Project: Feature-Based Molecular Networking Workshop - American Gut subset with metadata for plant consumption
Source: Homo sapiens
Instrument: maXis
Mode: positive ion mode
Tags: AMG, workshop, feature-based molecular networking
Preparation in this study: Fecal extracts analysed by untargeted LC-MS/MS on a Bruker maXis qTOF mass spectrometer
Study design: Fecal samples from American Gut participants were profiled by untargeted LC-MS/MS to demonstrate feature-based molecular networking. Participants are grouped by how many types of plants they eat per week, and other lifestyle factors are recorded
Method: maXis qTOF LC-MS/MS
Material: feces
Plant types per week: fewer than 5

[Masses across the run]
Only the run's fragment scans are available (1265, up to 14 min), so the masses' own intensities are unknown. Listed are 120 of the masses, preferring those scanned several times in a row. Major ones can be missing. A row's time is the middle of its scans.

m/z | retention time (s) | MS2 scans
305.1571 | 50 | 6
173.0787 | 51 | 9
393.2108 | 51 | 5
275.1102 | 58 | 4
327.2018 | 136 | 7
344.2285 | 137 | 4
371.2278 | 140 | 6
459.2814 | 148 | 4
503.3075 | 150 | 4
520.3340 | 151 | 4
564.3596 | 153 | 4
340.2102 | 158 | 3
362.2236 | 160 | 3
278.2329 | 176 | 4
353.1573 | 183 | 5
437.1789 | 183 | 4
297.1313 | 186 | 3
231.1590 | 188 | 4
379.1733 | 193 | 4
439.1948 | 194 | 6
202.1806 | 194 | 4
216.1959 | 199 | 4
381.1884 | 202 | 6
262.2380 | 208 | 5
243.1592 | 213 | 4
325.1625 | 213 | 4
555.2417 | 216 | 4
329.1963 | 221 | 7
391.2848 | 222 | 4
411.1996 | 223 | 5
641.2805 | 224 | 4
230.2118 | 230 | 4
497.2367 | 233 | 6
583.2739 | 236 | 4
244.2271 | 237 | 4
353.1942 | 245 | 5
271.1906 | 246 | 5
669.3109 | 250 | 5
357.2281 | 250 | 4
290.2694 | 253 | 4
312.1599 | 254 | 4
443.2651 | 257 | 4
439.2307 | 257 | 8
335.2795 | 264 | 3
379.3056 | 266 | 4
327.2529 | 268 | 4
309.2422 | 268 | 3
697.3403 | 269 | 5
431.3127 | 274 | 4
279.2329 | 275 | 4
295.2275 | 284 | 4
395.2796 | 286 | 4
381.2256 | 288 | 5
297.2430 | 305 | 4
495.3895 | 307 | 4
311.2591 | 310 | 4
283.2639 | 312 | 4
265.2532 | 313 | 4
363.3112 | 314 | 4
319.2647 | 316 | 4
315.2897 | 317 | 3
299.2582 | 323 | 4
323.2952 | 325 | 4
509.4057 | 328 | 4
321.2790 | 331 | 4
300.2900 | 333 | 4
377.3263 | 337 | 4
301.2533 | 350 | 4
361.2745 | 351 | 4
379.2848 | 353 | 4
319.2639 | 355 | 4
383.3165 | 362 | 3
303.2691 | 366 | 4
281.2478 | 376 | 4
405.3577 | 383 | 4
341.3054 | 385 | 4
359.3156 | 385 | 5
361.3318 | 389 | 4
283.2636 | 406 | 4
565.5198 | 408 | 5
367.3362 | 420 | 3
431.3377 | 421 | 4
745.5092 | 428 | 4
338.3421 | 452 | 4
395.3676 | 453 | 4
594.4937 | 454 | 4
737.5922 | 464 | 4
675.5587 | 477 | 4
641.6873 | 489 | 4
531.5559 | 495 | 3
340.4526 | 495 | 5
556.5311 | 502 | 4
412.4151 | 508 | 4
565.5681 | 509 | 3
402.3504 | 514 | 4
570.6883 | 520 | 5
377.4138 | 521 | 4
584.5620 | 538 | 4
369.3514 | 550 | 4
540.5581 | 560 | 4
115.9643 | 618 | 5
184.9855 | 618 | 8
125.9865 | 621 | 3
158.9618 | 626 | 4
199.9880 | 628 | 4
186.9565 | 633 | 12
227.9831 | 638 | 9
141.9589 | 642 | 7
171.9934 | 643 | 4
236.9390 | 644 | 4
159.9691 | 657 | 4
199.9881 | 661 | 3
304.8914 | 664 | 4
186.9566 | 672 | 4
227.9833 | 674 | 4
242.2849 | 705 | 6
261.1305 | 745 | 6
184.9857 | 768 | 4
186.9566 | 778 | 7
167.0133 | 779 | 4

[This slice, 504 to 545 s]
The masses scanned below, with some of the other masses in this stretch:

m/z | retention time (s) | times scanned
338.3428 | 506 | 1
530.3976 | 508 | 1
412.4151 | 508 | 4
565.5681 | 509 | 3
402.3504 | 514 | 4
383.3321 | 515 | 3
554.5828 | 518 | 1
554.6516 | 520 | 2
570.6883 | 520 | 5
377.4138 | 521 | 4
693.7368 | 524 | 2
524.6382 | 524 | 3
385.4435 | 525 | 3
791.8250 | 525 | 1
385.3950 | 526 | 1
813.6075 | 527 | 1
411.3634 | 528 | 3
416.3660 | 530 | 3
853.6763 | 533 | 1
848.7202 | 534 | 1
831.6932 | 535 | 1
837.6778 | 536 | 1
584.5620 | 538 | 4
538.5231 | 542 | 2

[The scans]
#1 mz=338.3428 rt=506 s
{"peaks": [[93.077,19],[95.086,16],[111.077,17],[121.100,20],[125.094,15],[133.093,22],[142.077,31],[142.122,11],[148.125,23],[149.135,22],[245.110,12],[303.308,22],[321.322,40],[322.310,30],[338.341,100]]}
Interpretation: Ion formula probably C22H44NO+.

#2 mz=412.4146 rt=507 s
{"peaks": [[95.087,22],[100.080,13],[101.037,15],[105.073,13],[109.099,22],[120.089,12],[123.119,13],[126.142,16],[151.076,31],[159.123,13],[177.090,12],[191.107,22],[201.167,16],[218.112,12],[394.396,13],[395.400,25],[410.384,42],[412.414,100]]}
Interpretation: Ion formula probably C26H54NO2+. A better scan would help confirm this. Some main peaks are unassigned, so the spectrum may be mixed.

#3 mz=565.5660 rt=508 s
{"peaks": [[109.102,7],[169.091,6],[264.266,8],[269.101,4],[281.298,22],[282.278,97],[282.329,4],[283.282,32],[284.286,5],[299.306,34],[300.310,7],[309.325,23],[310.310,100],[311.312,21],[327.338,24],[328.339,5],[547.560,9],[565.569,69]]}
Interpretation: Ion C36H73N2O2+, likely [M+H]+ of C36H72N2O2; structure open. Confidence 0.80.
Possible structures for C36H72N2O2 [M+H]+ (probability): N-[2-(hexadecanoylamino)ethyl]octadecanamide, CCCCCCCCCCCCCCCCCC(=O)NCCNC(=O)CCCCCCCCCCCCCCC 36%; N-[4-(hexadecanoylamino)butyl]hexadecanamide, CCCCCCCCCCCCCCCC(=O)NCCCCNC(=O)CCCCCCCCCCCCCCC 17%; not listed 47%
Peak assignments: 109.102 = C8H13+; 281.298 = C18H37N2+; 282.278 = C18H36NO+; 299.306 = C18H39N2O+; 310.310 = C20H40NO+; 327.338 = C20H43N2O+; 547.560 = C36H71N2O+; 565.569 = C36H73N2O2+ (precursor)

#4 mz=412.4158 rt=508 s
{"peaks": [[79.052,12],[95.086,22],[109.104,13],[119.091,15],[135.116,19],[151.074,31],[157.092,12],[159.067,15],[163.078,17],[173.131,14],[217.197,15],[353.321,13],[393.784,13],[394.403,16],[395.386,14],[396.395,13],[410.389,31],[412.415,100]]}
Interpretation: Ion formula probably C26H54NO2+.

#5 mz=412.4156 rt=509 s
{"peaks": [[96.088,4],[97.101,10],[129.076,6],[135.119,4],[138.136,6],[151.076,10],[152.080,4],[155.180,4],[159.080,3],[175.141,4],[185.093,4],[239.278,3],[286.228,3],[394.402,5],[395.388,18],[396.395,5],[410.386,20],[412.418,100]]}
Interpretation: Ion formula probably C26H54NO2+.

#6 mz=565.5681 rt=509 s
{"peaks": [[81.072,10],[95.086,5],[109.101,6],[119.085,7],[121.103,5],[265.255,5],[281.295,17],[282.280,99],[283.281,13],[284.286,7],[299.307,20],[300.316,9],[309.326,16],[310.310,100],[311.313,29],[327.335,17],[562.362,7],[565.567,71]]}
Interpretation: [M+H]+ of C36H72N2O2; probably N-[2-(hexadecanoylamino)ethyl]octadecanamide, CCCCCCCCCCCCCCCCCC(=O)NCCNC(=O)CCCCCCCCCCCCCCC or a near isomer. Confidence 0.76.
Peak assignments: 95.086 = C7H11+; 109.101 = C8H13+; 119.085 = C9H11+; 281.295 = C18H37N2+; 282.280 = C18H36NO+; 299.307 = C18H39N2O+; 309.326 = C20H41N2+; 310.310 = C20H40NO+; 327.335 = C20H43N2O+; 565.567 = C36H73N2O2+ (precursor)

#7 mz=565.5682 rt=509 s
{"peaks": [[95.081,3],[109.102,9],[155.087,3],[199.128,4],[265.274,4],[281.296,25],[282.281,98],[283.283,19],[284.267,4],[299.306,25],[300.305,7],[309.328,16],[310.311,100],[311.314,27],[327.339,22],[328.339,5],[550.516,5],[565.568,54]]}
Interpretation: [M+H]+ of C36H72N2O2; probably N-[2-(hexadecanoylamino)ethyl]octadecanamide, CCCCCCCCCCCCCCCCCC(=O)NCCNC(=O)CCCCCCCCCCCCCCC or a near isomer. Confidence 0.72.
Peak assignments: 109.102 = C8H13+; 281.296 = C18H37N2+; 282.281 = C18H36NO+; 299.306 = C18H39N2O+; 309.328 = C20H41N2+; 310.311 = C20H40NO+; 327.339 = C20H43N2O+; 565.568 = C36H73N2O2+ (precursor)

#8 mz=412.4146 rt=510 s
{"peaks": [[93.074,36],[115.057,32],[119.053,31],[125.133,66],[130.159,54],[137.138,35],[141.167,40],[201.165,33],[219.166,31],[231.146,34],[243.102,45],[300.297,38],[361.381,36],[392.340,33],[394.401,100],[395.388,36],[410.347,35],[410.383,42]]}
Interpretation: Losses from the precursor: NH3 to 395.388. Fragments with one fitting formula: 130.159 C8H20N+, 125.133 C9H17+. Formula: undetermined. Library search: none.

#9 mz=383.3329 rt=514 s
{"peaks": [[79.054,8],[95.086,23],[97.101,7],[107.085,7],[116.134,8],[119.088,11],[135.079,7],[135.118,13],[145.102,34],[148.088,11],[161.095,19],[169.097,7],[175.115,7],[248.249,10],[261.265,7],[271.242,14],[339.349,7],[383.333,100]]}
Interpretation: Ion formula probably C27H43O+.

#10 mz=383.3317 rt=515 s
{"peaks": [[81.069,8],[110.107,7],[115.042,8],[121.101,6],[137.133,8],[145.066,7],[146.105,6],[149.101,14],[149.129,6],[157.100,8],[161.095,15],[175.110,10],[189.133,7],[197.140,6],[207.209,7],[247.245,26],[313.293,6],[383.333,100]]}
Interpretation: Ion formula C27H43O+; adduct and structure open.

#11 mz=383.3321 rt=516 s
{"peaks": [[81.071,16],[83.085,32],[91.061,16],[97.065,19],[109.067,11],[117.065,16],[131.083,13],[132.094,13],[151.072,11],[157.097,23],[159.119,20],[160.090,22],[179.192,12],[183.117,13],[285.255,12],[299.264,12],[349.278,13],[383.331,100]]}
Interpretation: Ion formula probably C27H43O+.

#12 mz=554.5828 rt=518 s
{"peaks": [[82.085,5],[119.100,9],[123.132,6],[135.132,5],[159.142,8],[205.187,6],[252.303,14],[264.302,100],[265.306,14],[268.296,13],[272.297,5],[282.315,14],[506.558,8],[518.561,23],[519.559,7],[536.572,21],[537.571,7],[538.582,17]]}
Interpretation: Losses from the precursor: H2O to 536.572, 2 H2O to 518.561. Formula: undetermined. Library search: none.

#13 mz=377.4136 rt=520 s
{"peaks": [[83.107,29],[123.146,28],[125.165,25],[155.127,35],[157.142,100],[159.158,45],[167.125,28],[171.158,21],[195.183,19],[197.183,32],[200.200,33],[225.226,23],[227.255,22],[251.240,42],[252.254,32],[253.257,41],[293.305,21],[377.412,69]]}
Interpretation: Formula: undetermined. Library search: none.

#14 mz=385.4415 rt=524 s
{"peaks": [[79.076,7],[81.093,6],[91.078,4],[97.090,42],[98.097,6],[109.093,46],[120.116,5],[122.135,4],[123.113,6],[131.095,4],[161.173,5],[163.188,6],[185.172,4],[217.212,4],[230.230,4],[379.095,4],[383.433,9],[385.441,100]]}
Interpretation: Fragments with one fitting formula: 98.097 C6H12N+. Formula: undetermined. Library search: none.

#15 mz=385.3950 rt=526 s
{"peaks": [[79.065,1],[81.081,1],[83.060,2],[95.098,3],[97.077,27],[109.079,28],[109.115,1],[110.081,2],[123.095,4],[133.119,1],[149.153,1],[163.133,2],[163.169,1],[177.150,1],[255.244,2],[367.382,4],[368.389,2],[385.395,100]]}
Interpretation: Fragments with one fitting formula: 163.133 C8H19O3+, 97.077 C5H9N2+, 83.060 C4H7N2+. Formula: undetermined. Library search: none.

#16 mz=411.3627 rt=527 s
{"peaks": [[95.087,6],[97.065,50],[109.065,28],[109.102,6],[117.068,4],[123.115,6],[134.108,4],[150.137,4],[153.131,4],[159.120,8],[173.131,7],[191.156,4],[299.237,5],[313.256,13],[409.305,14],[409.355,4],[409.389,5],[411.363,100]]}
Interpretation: Ion formula probably C29H47O+. Confidence 0.87. Likely class: Steroids and steroid derivatives.
Possible structures for C29H46O [M+H]+ (probability): Stigmasta-4,22-dien-3-one, CCC(C=CC(C)C1CCC2C3CCC4=CC(=O)CCC4(C)C3CCC12C)C(C)C 15%; CCC(=CCC(C)C)C(C)C1CCC2C3CCC4=CC(=O)CCC4(C)C3CCC12C 5%; CC(C)=C(C)CCC(C)C1CCC2C3C(C)CC4=CC(=O)CCC4(C)C3CCC12C 5%; C=C(CCC(C)C1CCC2C3CCC4=CC(=O)CCC4(C)C3CCC12C)C(C)(C)C 5%; C=C(CCC(C)C1CCC2C3CCC4=CC(=O)CCC4(C)C3CCC12C)C(C)CC 4%; not listed 66%
Peak assignments: 95.087 = C7H11+; 97.065 = C6H9O+; 109.065 = C7H9O+; 109.102 = C8H13+; 299.237 = C21H31O+; 313.256 = C22H33O+; 411.363 = C29H47O+ (precursor)

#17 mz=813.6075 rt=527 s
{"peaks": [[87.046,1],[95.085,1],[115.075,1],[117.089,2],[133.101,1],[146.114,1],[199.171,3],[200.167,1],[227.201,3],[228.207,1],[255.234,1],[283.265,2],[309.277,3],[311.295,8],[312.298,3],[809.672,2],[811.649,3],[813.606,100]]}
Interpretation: Fragments with one fitting formula: 95.085 C7H11+, 87.046 C4H7O2+. Formula: undetermined. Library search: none.

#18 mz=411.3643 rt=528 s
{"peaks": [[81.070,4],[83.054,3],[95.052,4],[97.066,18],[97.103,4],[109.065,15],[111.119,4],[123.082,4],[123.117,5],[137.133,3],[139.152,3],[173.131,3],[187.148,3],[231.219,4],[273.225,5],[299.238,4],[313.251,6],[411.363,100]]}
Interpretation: Ion formula probably C29H47O+. Confidence 0.83. Likely class: Steroids and steroid derivatives. A better scan would help confirm this.
Possible structures for C29H46O [M+H]+ (probability): Stigmasta-4,22-dien-3-one, CCC(C=CC(C)C1CCC2C3CCC4=CC(=O)CCC4(C)C3CCC12C)C(C)C 5%; C=C(CCC(C)C1CCC2C3CCC4=CC(=O)CCC4(C)C3CCC12C)C(C)(C)C 5%; CC(C)=C(C)CCC(C)C1CCC2C3C(C)CC4=CC(=O)CCC4(C)C3CCC12C 5%; CCC(=CCC(C)C)C(C)C1CCC2C3CCC4=CC(=O)CCC4(C)C3CCC12C 4%; C=C(C)C(C)(C)CCC(C)C1CCC2C3CCC4=CC(=O)CCC4(C)C3CCC12C 4%; not listed 77%
Peak assignments: 81.070 = C6H9+; 97.066 = C6H9O+; 97.103 = C7H13+; 109.065 = C7H9O+; 123.117 = C9H15+; 137.133 = C10H17+; 187.148 = C14H19+; 299.238 = C21H31O+; 411.363 = C29H47O+ (precursor)

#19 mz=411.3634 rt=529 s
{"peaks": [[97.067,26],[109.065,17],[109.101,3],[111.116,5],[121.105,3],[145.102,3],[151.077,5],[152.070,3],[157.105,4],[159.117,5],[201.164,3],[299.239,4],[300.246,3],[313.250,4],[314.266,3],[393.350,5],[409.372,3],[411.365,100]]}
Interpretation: Ion formula probably C29H47O+.

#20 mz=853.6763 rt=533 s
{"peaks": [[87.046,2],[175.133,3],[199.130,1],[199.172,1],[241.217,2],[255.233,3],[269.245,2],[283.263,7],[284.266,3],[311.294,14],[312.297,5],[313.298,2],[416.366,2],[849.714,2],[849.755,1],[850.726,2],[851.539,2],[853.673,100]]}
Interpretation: [M+Na]+ of C48H94O10; probably CCCCCCCCCCCCCCCCCC(=O)OCCOCCOCCOCCOCCOCCOCCOC(=O)CCCCCCCCCCCCCCC or a near isomer. Confidence 0.70. Likely class: Glycerolipids. Another ion of the same compound would help confirm this.
Peak assignments: 175.133 = C9H19O3+; 199.130 = C9H20NaO3+; 241.217 = C15H29O2+; 255.233 = C16H31O2+; 283.263 = C18H35O2+; 311.294 = C20H39O2+; 853.673 = C48H94NaO10+ (precursor)

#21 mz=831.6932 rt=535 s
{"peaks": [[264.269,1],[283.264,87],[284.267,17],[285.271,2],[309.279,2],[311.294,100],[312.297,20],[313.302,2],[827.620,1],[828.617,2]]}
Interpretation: Appears at about the same time as scan 20, and the two masses fit one molecule, C48H94O10, as [M+Na]+ there and [M+H]+ here. The ion is then C48H95O10+.
Peak assignments: 283.264 = C18H35O2+; 311.294 = C20H39O2+

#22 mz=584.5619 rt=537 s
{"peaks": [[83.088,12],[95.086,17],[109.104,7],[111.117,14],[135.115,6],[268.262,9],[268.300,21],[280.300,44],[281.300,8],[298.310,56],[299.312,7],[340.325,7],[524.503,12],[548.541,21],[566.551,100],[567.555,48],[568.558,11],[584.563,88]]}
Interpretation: Ion C36H74NO4+, likely [M+H]+ of C36H73NO4; structure open. Confidence 0.97.
Peak assignments: 95.086 = C7H11+; 111.117 = C8H15+; 268.300 = C18H38N+; 280.300 = C19H38N+; 298.310 = C19H40NO+; 524.503 = C33H66NO3+; 548.541 = C36H70NO2+; 566.551 = C36H72NO3+; 584.563 = C36H74NO4+ (precursor)

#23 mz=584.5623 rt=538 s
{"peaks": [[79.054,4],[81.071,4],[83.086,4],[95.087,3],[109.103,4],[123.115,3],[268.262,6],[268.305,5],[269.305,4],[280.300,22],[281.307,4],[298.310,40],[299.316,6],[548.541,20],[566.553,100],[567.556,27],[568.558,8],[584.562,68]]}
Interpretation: Ion C36H74NO4+, likely [M+H]+ of C36H73NO4; structure open. Confidence 0.98. Likely class: Sphingolipids.
Peak assignments: 79.054 = C6H7+; 81.071 = C6H9+; 83.086 = C6H11+; 280.300 = C19H38N+; 298.310 = C19H40NO+; 548.541 = C36H70NO2+; 566.553 = C36H72NO3+; 584.562 = C36H74NO4+ (precursor)

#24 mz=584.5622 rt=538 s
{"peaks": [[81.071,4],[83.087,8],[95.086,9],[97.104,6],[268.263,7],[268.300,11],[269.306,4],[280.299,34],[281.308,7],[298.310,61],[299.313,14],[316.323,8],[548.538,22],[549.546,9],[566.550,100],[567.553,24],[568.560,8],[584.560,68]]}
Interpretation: Ion C36H74NO4+, likely [M+H]+ of C36H73NO4; structure open. Confidence 0.98. Likely class: Sphingolipids.
Peak assignments: 95.086 = C7H11+; 268.263 = C17H34NO+; 268.300 = C18H38N+; 280.299 = C19H38N+; 298.310 = C19H40NO+; 316.323 = C19H42NO2+; 548.538 = C36H70NO2+; 566.550 = C36H72NO3+; 584.560 = C36H74NO4+ (precursor)

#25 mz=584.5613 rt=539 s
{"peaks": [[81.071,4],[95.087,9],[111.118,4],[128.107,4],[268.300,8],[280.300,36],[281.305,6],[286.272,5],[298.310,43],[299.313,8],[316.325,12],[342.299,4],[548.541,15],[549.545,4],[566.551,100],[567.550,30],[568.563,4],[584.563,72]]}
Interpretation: Ion C36H74NO4+, likely [M+H]+ of C36H73NO4; structure open. Confidence 0.97. Likely class: Sphingolipids.
Peak assignments: 95.087 = C7H11+; 111.118 = C8H15+; 128.107 = C7H14NO+; 268.300 = C18H38N+; 280.300 = C19H38N+; 298.310 = C19H40NO+; 548.541 = C36H70NO2+; 566.551 = C36H72NO3+; 584.563 = C36H74NO4+ (precursor)

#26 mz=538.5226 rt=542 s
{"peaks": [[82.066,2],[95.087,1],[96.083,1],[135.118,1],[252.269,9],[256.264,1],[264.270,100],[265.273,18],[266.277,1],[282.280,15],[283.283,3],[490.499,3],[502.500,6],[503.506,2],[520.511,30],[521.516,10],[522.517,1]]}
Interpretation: Cer 18:1;O2/16:0, C34H67NO3, [M+H]+; ceramide by its class-specific fragments. Double-bond positions are not determined.
Peak assignments: 252.269 = C17H34N+; 264.270 = C18H34N+; 282.280 = C18H36NO+; 502.500 = C34H64NO+; 520.511 = C34H66NO2+

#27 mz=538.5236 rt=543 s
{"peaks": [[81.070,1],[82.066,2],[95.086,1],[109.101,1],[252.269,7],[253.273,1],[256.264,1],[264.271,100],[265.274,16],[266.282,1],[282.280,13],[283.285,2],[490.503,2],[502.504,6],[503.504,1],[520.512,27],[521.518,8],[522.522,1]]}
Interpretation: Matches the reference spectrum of Cer 18:1;O2/16:0: C34H67NO3, ion [M+H]+. (ceramide).
Peak assignments: 252.269 = C17H34N+; 256.264 = C16H34NO+; 264.271 = C18H34N+; 282.280 = C18H36NO+; 490.503 = C33H64NO+; 520.512 = C34H66NO2+

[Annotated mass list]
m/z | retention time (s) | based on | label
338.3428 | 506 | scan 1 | tentatively C22H44NO+
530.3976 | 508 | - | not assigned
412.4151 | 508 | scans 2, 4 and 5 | tentatively C26H54NO2+ (the spectrum may be mixed)
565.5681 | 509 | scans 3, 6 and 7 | likely N-[2-(hexadecanoylamino)ethyl]octadecanamide or an isomer, C36H72N2O2 [M+H]+, usually a lab contaminant
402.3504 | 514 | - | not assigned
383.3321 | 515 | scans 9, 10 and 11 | tentatively C27H43O+
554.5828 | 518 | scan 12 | not assigned
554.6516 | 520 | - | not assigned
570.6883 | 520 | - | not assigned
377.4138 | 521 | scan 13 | not assigned
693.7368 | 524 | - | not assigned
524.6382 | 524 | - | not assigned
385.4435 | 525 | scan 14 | not assigned
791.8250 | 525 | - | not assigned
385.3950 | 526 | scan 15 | not assigned
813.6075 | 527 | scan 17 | not assigned
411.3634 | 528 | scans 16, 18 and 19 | tentatively C29H47O+
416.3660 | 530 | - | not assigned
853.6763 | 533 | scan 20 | likely CCCCCCCCCCCCCCCCCC(=O)OCCOCCOCCOCCOCCOCCOCCOC(=O)CCCCCCCCCCCCCCC or an isomer, C48H94O10 [M+Na]+, usually a lab contaminant
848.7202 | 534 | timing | probably [M+NH4]+ of the molecule that gives 853.6763 (C48H94O10), usually a lab contaminant
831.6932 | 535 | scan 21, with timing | probably [M+H]+ of the molecule that gives 853.6763 (C48H94O10), usually a lab contaminant
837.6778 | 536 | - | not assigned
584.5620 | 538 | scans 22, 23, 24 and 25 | probably C36H73NO4 [M+H]+
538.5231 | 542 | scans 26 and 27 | Cer 18:1;O2/16:0, C34H67NO3 [M+H]+

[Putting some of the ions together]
- At 533 s, 3 masses probably come from one molecule, likely CCCCCCCCCCCCCCCCCC(=O)OCCOCCOCCOCCOCCOCCOCCOC(=O)CCCCCCCCCCCCCCC or an isomer (C48H94O10), usually a lab contaminant: 853.6763 [M+Na]+, 831.6932 [M+H]+ and 848.7202 [M+NH4]+.